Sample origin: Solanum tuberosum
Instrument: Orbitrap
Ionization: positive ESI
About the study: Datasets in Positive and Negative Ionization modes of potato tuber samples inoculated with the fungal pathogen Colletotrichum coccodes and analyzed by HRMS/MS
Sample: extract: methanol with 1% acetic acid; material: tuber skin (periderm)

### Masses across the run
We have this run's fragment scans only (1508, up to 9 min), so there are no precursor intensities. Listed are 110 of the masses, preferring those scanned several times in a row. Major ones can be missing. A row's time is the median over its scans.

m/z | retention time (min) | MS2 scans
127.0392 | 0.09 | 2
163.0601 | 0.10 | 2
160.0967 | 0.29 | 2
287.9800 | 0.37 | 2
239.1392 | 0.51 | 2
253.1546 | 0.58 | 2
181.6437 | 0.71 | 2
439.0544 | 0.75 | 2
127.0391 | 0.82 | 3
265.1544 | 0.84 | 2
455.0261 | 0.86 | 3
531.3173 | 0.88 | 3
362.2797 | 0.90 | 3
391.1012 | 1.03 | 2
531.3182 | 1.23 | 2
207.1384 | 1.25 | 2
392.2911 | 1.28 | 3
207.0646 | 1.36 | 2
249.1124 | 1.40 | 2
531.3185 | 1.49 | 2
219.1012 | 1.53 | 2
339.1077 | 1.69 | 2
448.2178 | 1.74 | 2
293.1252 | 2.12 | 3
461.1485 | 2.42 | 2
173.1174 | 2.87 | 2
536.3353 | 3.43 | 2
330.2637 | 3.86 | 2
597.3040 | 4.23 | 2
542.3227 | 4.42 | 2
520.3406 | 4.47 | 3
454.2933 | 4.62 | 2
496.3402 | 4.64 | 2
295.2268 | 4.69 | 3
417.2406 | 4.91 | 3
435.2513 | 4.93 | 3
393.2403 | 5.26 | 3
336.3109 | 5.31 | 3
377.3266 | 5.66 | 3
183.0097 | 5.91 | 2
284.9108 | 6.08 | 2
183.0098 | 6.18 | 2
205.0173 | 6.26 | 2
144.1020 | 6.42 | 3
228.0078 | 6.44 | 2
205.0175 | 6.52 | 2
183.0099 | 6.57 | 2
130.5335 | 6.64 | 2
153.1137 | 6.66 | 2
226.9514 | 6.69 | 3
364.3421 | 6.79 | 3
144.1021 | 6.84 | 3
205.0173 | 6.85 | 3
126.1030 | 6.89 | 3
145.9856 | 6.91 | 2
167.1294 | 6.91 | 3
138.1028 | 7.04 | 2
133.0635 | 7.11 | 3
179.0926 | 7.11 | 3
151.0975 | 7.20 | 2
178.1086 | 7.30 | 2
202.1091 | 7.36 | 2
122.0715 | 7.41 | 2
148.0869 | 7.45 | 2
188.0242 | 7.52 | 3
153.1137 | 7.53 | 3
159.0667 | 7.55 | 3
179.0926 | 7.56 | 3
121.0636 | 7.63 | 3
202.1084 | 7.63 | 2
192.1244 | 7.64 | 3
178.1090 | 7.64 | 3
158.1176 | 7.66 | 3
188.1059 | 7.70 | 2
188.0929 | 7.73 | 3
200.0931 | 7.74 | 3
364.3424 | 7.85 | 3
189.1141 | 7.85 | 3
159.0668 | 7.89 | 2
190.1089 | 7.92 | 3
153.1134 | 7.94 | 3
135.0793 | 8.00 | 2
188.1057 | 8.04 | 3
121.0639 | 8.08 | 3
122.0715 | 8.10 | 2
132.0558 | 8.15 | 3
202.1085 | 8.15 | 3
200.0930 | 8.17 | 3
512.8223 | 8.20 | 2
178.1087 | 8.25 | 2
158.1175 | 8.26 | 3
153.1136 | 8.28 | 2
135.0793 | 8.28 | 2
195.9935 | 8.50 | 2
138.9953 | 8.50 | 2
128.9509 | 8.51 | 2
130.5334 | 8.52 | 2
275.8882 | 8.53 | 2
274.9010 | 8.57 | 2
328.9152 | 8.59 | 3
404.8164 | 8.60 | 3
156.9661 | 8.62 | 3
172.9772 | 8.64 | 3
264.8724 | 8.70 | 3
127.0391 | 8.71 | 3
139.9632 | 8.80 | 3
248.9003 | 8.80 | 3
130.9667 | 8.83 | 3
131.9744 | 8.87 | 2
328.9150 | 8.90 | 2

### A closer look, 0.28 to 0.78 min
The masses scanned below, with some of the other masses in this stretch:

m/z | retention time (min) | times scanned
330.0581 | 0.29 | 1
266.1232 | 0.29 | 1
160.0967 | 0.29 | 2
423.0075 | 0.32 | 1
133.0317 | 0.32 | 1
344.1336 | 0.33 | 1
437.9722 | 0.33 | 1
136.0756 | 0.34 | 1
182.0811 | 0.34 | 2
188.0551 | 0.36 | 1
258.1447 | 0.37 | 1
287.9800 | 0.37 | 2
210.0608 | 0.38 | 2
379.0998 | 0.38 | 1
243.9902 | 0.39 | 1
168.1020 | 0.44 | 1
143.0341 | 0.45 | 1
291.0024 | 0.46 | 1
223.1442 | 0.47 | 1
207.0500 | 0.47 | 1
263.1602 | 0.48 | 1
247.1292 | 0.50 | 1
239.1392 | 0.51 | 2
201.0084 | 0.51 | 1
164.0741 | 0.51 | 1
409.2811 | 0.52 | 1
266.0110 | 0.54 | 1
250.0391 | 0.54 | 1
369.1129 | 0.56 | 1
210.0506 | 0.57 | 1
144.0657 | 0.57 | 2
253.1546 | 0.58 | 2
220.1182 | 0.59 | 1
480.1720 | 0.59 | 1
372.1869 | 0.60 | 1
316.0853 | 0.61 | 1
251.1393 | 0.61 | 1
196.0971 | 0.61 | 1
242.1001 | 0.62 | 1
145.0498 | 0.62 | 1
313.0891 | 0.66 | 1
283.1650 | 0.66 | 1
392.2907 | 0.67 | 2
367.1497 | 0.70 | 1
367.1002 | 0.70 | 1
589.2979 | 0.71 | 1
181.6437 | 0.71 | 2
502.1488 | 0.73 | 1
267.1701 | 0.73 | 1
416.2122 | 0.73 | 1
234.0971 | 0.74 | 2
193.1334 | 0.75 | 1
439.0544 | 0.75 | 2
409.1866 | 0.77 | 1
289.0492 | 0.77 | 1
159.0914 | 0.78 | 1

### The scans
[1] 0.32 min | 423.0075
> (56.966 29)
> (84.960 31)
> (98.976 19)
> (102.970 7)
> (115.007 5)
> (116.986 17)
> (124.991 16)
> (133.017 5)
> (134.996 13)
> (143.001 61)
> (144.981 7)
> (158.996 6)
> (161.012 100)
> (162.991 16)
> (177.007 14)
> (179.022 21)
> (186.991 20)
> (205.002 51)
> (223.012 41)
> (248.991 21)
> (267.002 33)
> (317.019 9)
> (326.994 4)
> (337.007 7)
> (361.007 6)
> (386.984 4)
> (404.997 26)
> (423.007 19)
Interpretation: Likely metal adduct ion.

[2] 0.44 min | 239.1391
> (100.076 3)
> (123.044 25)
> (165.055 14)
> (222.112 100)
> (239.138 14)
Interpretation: Likely N-(3-aminopropyl)-3-(3,4-dihydroxyphenyl)propanimidic acid, NCCCNC(=O)CCc1ccc(O)c(O)c1 (C12H18N2O3, [M+H]+). Likely class: Phenols.
Annotated peaks: 239.138: C12H19N2O3+ precursor | 222.112: C12H16NO3+ loss of NH3 | 165.055: C9H9O3+ (piece *C(=O)CCc1ccc(O)c(O)c1) | 123.044: C7H7O2+ (piece *Cc1ccc(O)c(O)c1)
Candidates for C12H18N2O3 [M+H]+, with the chance of each: N-(3-aminopropyl)-3-(3,4-dihydroxyphenyl)propanimidic acid, NCCCNC(=O)CCc1ccc(O)c(O)c1 72% | none of these 28%

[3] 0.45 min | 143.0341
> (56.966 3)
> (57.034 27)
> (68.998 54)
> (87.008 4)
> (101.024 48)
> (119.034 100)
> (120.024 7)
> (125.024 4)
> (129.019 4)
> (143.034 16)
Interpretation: The ion is C6H7O4+.
Annotated peaks: 143.034: C6H7O4+ precursor | 129.019: C5H5O4+ loss of CH2 | 101.024: C4H5O3+ loss of C2H2O | 68.998: C3HO2+ loss of C3H6O2 | 57.034: C3H5O+ loss of C3H2O3

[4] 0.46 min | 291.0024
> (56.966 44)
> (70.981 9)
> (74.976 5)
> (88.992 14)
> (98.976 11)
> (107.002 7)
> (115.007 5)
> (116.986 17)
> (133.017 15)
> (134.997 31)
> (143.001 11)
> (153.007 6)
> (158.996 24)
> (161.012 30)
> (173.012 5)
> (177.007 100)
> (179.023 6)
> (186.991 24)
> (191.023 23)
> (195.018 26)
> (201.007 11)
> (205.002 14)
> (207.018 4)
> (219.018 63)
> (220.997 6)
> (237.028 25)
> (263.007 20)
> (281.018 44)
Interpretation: Likely calcium adduct ion: CaC8H11O9+.

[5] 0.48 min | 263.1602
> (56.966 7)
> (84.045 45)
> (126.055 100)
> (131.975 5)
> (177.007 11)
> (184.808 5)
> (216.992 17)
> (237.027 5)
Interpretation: Formula candidates: C11H23N2O5+ 0.32. Low-mass fragments fit 84.045 C4H6NO+. Often a marker: 84.045 (glutamate or glutamine fragment); isomers are possible.

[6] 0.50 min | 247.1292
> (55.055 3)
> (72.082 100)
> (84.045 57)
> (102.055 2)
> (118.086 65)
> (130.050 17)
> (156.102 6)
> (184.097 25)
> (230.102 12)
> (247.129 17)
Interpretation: Likely gamma-glutamylvaline, CC(C)C(NC(=O)CCC(N)C(=O)O)C(=O)O (C10H18N2O5, [M+H]+). Likely class: Carboxylic acids and derivatives.
Annotated peaks: 247.129: C10H19N2O5+ precursor | 230.102: C10H16NO5+ loss of NH3 | 184.097: C9H14NO3+ loss of CH5NO2 | 156.102: C8H14NO2+ loss of C2H5NO3 | 130.050: C5H8NO3+ (piece *C(=O)CCC(N)C(=O)O) | 118.086: C5H12NO2+ (piece *NC(C(=O)O)C(C)C) | 84.045: C4H6NO+ loss of C6H13NO4 | 72.082: C4H10N+ valine immonium
Candidates for C10H18N2O5 [M+H]+, with the chance of each: gamma-glutamylvaline, CC(C)C(NC(=O)CCC(N)C(=O)O)C(=O)O 71% | 2-amino-5-[[(1S)-1-carboxybutyl]amino]-5-oxopentanoic acid, CCCC(NC(=O)CCC(N)C(=O)O)C(=O)O 4% | none of these 25%

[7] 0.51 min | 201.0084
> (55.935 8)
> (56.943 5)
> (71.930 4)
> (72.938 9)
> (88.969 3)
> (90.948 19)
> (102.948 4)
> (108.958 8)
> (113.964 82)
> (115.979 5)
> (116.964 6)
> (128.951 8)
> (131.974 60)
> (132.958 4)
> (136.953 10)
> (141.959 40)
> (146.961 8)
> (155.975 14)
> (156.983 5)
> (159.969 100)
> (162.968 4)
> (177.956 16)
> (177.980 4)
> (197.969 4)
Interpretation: Likely inorganic or metal-containing ion.

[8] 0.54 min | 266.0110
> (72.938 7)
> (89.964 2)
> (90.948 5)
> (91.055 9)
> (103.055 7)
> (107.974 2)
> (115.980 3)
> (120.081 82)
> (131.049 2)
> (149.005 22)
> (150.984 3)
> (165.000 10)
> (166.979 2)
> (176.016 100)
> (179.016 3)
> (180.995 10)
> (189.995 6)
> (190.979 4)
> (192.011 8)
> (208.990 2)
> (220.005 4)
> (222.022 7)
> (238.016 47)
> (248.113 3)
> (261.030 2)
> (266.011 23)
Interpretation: Likely iron adduct ion: FeC10H12NO4+.

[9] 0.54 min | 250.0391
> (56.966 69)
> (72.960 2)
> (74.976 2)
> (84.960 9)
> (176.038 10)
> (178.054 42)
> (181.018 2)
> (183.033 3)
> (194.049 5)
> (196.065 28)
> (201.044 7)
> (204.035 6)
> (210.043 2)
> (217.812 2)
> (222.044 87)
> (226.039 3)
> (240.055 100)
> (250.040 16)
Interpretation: Likely calcium adduct ion: CaC10H12NO4+.

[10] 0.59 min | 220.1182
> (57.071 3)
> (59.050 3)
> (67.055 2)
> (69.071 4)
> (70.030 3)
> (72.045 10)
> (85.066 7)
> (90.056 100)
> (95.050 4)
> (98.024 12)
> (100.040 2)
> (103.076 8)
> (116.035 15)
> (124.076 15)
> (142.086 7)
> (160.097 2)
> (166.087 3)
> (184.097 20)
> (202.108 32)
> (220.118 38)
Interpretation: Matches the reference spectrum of pantothenic acid. Formula C9H17NO5, ion [M+H]+, structure O=C(O)CCNC(=O)C(O)C(C)(C)CO. Class: Organic oxygen compounds > Organooxygen compounds.
Annotated peaks: 220.118: C9H18NO5+ precursor | 202.108: C9H16NO4+ loss of H2O | 184.097: C9H14NO3+ loss of 2 H2O | 166.087: C9H12NO2+ loss of 3 H2O | 160.097: C7H14NO3+ (piece *CNC(=O)C(O)C(C)(C)CO) | 142.086: C7H12NO2+ loss of C2H6O3 | 124.076: C7H10NO+ | 116.035: C4H6NO3+ (piece *C(=O)NCCC(=O)O) | 103.076: C5H11O2+ (piece *C(O)C(C)(C)CO) | 100.040: C4H6NO2+ loss of C5H12O3 | 98.024: C4H4NO2+ | 95.050: C6H7O+ | 90.056: C3H8NO2+ loss of C6H10O3 | 85.066: C5H9O+ loss of C4H9NO4 | 72.045: C3H6NO+ loss of C6H12O4 | 70.030: C3H4NO+ loss of C6H14O4 | 69.071: C5H9+ loss of C4H9NO5 | 67.055: C5H7+ loss of C4H11NO5 | 59.050: C3H7O+ loss of C6H11NO4 | 57.071: C4H9+ loss of C5H9NO5

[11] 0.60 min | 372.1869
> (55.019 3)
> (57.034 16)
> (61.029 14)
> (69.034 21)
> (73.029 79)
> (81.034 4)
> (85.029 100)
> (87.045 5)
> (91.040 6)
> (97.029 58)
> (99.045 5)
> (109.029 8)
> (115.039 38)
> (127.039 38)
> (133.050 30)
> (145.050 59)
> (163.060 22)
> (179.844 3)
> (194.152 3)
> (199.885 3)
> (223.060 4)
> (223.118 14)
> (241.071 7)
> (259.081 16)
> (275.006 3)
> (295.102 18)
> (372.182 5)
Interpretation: [M+NH4]+ of C14H26O10; a weak lead is CCCOC1OC(COC2OCC(O)C(O)C2O)C(O)C(O)C1O or something close to it. Likely class: Organooxygen compounds.
Annotated peaks: 295.102: C11H19O9+ | 259.081: C11H15O7+ | 241.071: C11H13O6+ | 223.118: C9H19O6+ loss of C5H11NO4 | 163.060: C6H11O5+ | 145.050: C6H9O4+ | 133.050: C5H9O4+ | 127.039: C6H7O3+ | 115.039: C5H7O3+ | 109.029: C6H5O2+ | 99.045: C5H7O2+ | 97.029: C5H5O2+ | 91.040: C3H7O3+ | 87.045: C4H7O2+ | 85.029: C4H5O2+ | 73.029: C3H5O2+ | 69.034: C4H5O+ | 61.029: C2H5O2+ | 57.034: C3H5O+
Candidates for C14H26O10 [M+NH4]+, with the chance of each: CCCOC1OC(COC2OCC(O)C(O)C2O)C(O)C(O)C1O 25% | CC(C)OC1OC(COC2OCC(O)C(O)C2O)C(O)C(O)C1O 4% | none of these 71%

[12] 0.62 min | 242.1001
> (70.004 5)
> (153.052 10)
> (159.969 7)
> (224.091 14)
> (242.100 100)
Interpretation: Appears at about the same time as scan 10, and together they fit one molecule, C9H17NO5, as [M+H]+ there and [M+Na]+ here. [M+Na]+ of C9H17NO5; a weak lead is pantothenic acid, CC(C)(CO)C(O)C(=O)NCCC(=O)O or something close to it.
Annotated peaks: 242.100: C9H17NNaO5+ precursor | 224.091: C9H15NNaO4+ loss of H2O | 153.052: C6H10NaO3+ loss of C3H7NO2
Candidates for C9H17NO5 [M+Na]+, with the chance of each: pantothenic acid, CC(C)(CO)C(O)C(=O)NCCC(=O)O 44% | none of these 56%

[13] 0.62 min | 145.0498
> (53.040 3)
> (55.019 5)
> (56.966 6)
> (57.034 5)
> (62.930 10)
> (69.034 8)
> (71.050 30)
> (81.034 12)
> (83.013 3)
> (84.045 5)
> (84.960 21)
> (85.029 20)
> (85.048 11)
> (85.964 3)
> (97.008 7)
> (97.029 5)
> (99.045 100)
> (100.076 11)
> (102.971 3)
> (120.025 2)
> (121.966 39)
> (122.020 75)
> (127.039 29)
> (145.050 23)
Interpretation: Tentative composition C6H9O4+.
Annotated peaks: 145.050: C6H9O4+ precursor | 127.039: C6H7O3+ loss of H2O | 99.045: C5H7O2+ loss of CH2O2 | 97.029: C5H5O2+ loss of CH4O2 | 85.029: C4H5O2+ loss of C2H4O2 | 81.034: C5H5O+ loss of CH2O2 + H2O | 71.050: C4H7O+ loss of C2H2O3 | 69.034: C4H5O+ loss of C2H4O3 | 57.034: C3H5O+ loss of C3H4O3 | 55.019: C3H3O+ loss of C3H6O3

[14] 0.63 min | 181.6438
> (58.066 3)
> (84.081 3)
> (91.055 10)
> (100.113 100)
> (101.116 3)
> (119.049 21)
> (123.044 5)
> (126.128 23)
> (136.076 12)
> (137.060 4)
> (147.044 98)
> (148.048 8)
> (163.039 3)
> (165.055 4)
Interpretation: Unassigned.

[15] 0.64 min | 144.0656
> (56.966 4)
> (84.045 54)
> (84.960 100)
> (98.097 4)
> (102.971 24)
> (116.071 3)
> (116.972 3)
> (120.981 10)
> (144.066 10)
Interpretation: The ion is C6H10NO3+. A better scan would help confirm this. Some main peaks are unassigned, so the spectrum may be mixed.

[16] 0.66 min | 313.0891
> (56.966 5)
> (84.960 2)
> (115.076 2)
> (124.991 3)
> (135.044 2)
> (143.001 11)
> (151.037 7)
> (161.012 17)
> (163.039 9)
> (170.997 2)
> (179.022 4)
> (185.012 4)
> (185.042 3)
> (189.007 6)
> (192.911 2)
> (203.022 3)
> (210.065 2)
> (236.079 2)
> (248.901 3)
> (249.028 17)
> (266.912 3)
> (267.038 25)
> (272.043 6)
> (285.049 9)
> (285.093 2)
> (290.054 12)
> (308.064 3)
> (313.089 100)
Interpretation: Precursor loses C6H10O5 to 151.037. Low-mass fragments fit 115.076 C6H11O2+.

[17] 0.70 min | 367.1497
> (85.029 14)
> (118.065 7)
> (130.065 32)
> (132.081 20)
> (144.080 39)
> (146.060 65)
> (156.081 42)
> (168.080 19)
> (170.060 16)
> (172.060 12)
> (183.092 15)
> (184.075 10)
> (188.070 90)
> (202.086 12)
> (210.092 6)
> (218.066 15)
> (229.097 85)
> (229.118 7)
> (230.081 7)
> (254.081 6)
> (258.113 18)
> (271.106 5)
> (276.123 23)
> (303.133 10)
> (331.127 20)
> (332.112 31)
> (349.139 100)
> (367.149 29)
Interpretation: Likely 1-beta-D-Glucopyranosyl-L-tryptophan, NC(Cc1cn(C2OC(CO)C(O)C(O)C2O)c2ccccc12)C(=O)O or a close isomer (C17H22N2O7, [M+H]+).
Annotated peaks: 367.149: C17H23N2O7+ precursor | 349.139: C17H21N2O6+ loss of H2O | 332.112: C17H18NO6+ loss of H2O + NH3 | 303.133: C16H19N2O4+ loss of CH2O2 + H2O | 276.123: C15H18NO4+ loss of C2H5NO3 | 258.113: C15H16NO3+ loss of C2H7NO4 | 254.081: C15H12NO3+ | 230.081: C13H12NO3+ loss of C4H11NO4 | 229.118: C10H17N2O4+ loss of C7H6O3 | 229.097: C13H13N2O2+ loss of C4H10O5 | 218.066: C8H12NO6+ loss of C9H11NO | 210.092: C14H12NO+ | 202.086: C12H12NO2+ loss of C5H11NO5 | 188.070: C11H10NO2+ loss of C6H13NO5 | 184.075: C12H10NO+ loss of C5H13NO6 | 183.092: C12H11N2+ loss of C5H12O7 | 172.060: C7H10NO4+ loss of C10H13NO3 | 170.060: C11H8NO+ loss of C6H15NO6 | 168.080: C12H10N+ loss of C5H13NO7 | 156.081: C11H10N+ | 146.060: C9H8NO+ | 144.080: C10H10N+ | 132.081: C9H10N+ | 130.065: C9H8N+ | 118.065: C8H8N+ | 85.029: C4H5O2+

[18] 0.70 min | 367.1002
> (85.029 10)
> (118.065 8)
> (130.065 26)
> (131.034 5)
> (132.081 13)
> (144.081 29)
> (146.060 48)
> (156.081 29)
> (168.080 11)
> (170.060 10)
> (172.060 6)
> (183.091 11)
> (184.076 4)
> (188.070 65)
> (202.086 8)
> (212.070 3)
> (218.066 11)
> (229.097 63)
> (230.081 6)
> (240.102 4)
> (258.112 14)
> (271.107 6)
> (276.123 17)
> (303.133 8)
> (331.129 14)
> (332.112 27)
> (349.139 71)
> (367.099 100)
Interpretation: Likely calcium adduct ion: CaC15H23N2O4S+.

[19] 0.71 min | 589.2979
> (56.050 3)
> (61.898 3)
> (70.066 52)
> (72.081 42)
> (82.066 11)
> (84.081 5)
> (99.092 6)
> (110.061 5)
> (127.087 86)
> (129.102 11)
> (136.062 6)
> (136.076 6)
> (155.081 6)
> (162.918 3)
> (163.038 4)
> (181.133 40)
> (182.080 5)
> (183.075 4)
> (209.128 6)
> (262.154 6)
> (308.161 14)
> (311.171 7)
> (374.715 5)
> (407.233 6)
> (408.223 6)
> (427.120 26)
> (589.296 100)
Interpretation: Low-mass fragments fit 110.061 C6H8NO+, 99.092 C5H11N2+, 84.081 C5H10N+, 82.066 C5H8N+, 72.081 C4H10N+, 70.066 C4H8N+. Often a marker: 70.066 (proline immonium); isomers are possible.

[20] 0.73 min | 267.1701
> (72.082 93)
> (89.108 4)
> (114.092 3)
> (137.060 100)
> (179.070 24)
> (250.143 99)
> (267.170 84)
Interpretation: Likely COc1cc(CCC(=O)NCCCCN)ccc1O (C14H22N2O3, [M+H]+). Likely class: Phenols.
Annotated peaks: 267.170: C14H23N2O3+ precursor | 250.143: C14H20NO3+ loss of NH3 | 179.070: C10H11O3+ (piece *C(=O)CCc1ccc(O)c(OC)c1) | 137.060: C8H9O2+ (piece *Cc1ccc(O)c(OC)c1) | 89.108: C4H13N2+ (piece *NCCCCN) | 72.082: C4H10N+ (piece *CCCCN)
Candidates for C14H22N2O3 [M+H]+, with the chance of each: COc1cc(CCC(=O)NCCCCN)ccc1O 77% | none of these 23%

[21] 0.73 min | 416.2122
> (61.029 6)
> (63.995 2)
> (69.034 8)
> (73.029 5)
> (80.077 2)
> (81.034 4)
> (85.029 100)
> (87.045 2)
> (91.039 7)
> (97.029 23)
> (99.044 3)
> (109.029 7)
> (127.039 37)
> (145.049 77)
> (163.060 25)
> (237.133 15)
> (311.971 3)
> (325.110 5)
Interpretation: [M+NH4]+ of C16H30O11; a weak lead is CCCCOC1OC(CO)C(OC2OC(CO)C(O)C(O)C2O)C(O)C1O or something close to it.
Annotated peaks: 237.133: C10H21O6+ loss of C6H13NO5 | 163.060: C6H11O5+ | 145.049: C6H9O4+ | 127.039: C6H7O3+ | 109.029: C6H5O2+ | 97.029: C5H5O2+ | 91.039: C3H7O3+ | 85.029: C4H5O2+ | 81.034: C5H5O+ | 73.029: C3H5O2+ | 69.034: C4H5O+ | 61.029: C2H5O2+
Candidates for C16H30O11 [M+NH4]+, with the chance of each: CCCCOC1OC(CO)C(OC2OC(CO)C(O)C(O)C2O)C(O)C1O 34% | none of these 66%

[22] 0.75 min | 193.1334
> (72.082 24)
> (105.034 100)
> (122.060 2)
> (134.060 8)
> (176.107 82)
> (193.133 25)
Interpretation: Tentatively Aminobutyl benzamide, NCCCCNC(=O)c1ccccc1 (C11H16N2O, [M+H]+). Likely class: Benzene and substituted derivatives.
Annotated peaks: 193.133: C11H17N2O+ precursor | 176.107: C11H14NO+ loss of NH3 | 134.060: C8H8NO+ loss of C3H9N | 105.034: C7H5O+ loss of C4H12N2 | 72.082: C4H10N+ loss of C7H7NO
Candidates for C11H16N2O [M+H]+, with the chance of each: Aminobutyl benzamide, NCCCCNC(=O)c1ccccc1 68% | none of these 32%

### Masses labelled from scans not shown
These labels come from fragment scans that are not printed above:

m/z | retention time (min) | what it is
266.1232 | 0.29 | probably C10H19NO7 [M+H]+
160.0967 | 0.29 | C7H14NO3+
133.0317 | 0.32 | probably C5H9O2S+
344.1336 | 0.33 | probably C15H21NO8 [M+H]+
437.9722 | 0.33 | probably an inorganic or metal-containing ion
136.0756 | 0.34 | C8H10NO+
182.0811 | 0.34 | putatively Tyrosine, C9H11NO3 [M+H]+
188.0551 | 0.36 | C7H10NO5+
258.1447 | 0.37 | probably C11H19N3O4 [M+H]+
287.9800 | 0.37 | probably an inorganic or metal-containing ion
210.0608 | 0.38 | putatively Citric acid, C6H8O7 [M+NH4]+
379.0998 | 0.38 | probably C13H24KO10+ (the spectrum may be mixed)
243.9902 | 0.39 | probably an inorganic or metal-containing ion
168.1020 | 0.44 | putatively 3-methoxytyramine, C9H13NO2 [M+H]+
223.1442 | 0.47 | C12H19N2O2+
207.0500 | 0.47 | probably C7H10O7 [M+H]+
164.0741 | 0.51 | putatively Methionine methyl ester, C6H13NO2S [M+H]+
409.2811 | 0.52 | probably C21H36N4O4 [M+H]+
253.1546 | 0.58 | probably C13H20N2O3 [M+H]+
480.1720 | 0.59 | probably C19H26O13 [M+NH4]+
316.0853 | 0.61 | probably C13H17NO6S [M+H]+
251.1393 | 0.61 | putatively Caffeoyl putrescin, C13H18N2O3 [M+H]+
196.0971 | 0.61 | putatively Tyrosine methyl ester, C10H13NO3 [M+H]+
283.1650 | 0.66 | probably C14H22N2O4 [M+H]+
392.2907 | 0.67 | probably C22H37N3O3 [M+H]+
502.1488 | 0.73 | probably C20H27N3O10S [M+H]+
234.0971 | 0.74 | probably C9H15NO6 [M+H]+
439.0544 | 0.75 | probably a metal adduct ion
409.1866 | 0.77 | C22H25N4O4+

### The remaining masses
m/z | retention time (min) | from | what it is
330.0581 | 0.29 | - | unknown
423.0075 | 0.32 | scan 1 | probably a metal adduct ion
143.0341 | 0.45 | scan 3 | C6H7O4+
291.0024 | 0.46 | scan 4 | probably a calcium adduct ion
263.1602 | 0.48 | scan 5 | unknown
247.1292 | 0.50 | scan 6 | likely gamma-glutamylvaline, C10H18N2O5 [M+H]+
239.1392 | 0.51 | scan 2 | likely N-(3-aminopropyl)-3-(3,4-dihydroxyphenyl)propanimidic acid, C12H18N2O3 [M+H]+
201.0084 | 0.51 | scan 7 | probably an inorganic or metal-containing ion
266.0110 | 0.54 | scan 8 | probably an iron adduct ion
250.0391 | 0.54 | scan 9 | probably a calcium adduct ion
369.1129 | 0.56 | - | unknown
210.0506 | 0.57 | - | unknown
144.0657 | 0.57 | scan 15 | probably C6H10NO3+ (the spectrum may be mixed)
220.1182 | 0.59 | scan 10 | putatively pantothenic acid, C9H17NO5 [M+H]+
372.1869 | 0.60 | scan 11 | tentatively CCCOC1OC(COC2OCC(O)C(O)C2O)C(O)C(O)C1O or an isomer, C14H26O10 [M+NH4]+
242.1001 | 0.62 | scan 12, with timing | probably [M+Na]+ of the molecule that gives 220.1182 (putatively pantothenic acid)
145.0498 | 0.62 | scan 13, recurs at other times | tentatively C6H9O4+ (perhaps background, or a peak's tail)
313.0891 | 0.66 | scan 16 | unknown
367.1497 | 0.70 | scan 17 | likely 1-beta-D-Glucopyranosyl-L-tryptophan or an isomer, C17H22N2O7 [M+H]+
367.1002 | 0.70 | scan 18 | probably a calcium adduct ion
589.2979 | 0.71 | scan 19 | unknown
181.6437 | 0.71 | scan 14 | unknown
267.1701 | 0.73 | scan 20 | likely COc1cc(CCC(=O)NCCCCN)ccc1O, C14H22N2O3 [M+H]+
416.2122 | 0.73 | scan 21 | tentatively CCCCOC1OC(CO)C(OC2OC(CO)C(O)C(O)C2O)C(O)C1O or an isomer, C16H30O11 [M+NH4]+
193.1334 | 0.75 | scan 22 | tentatively Aminobutyl benzamide, C11H16N2O [M+H]+
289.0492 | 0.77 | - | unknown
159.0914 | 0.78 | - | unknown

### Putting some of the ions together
- At 0.59 min, 2 masses probably come from one molecule, putatively pantothenic acid (C9H17NO5): 220.1182 [M+H]+ and 242.1001 [M+Na]+.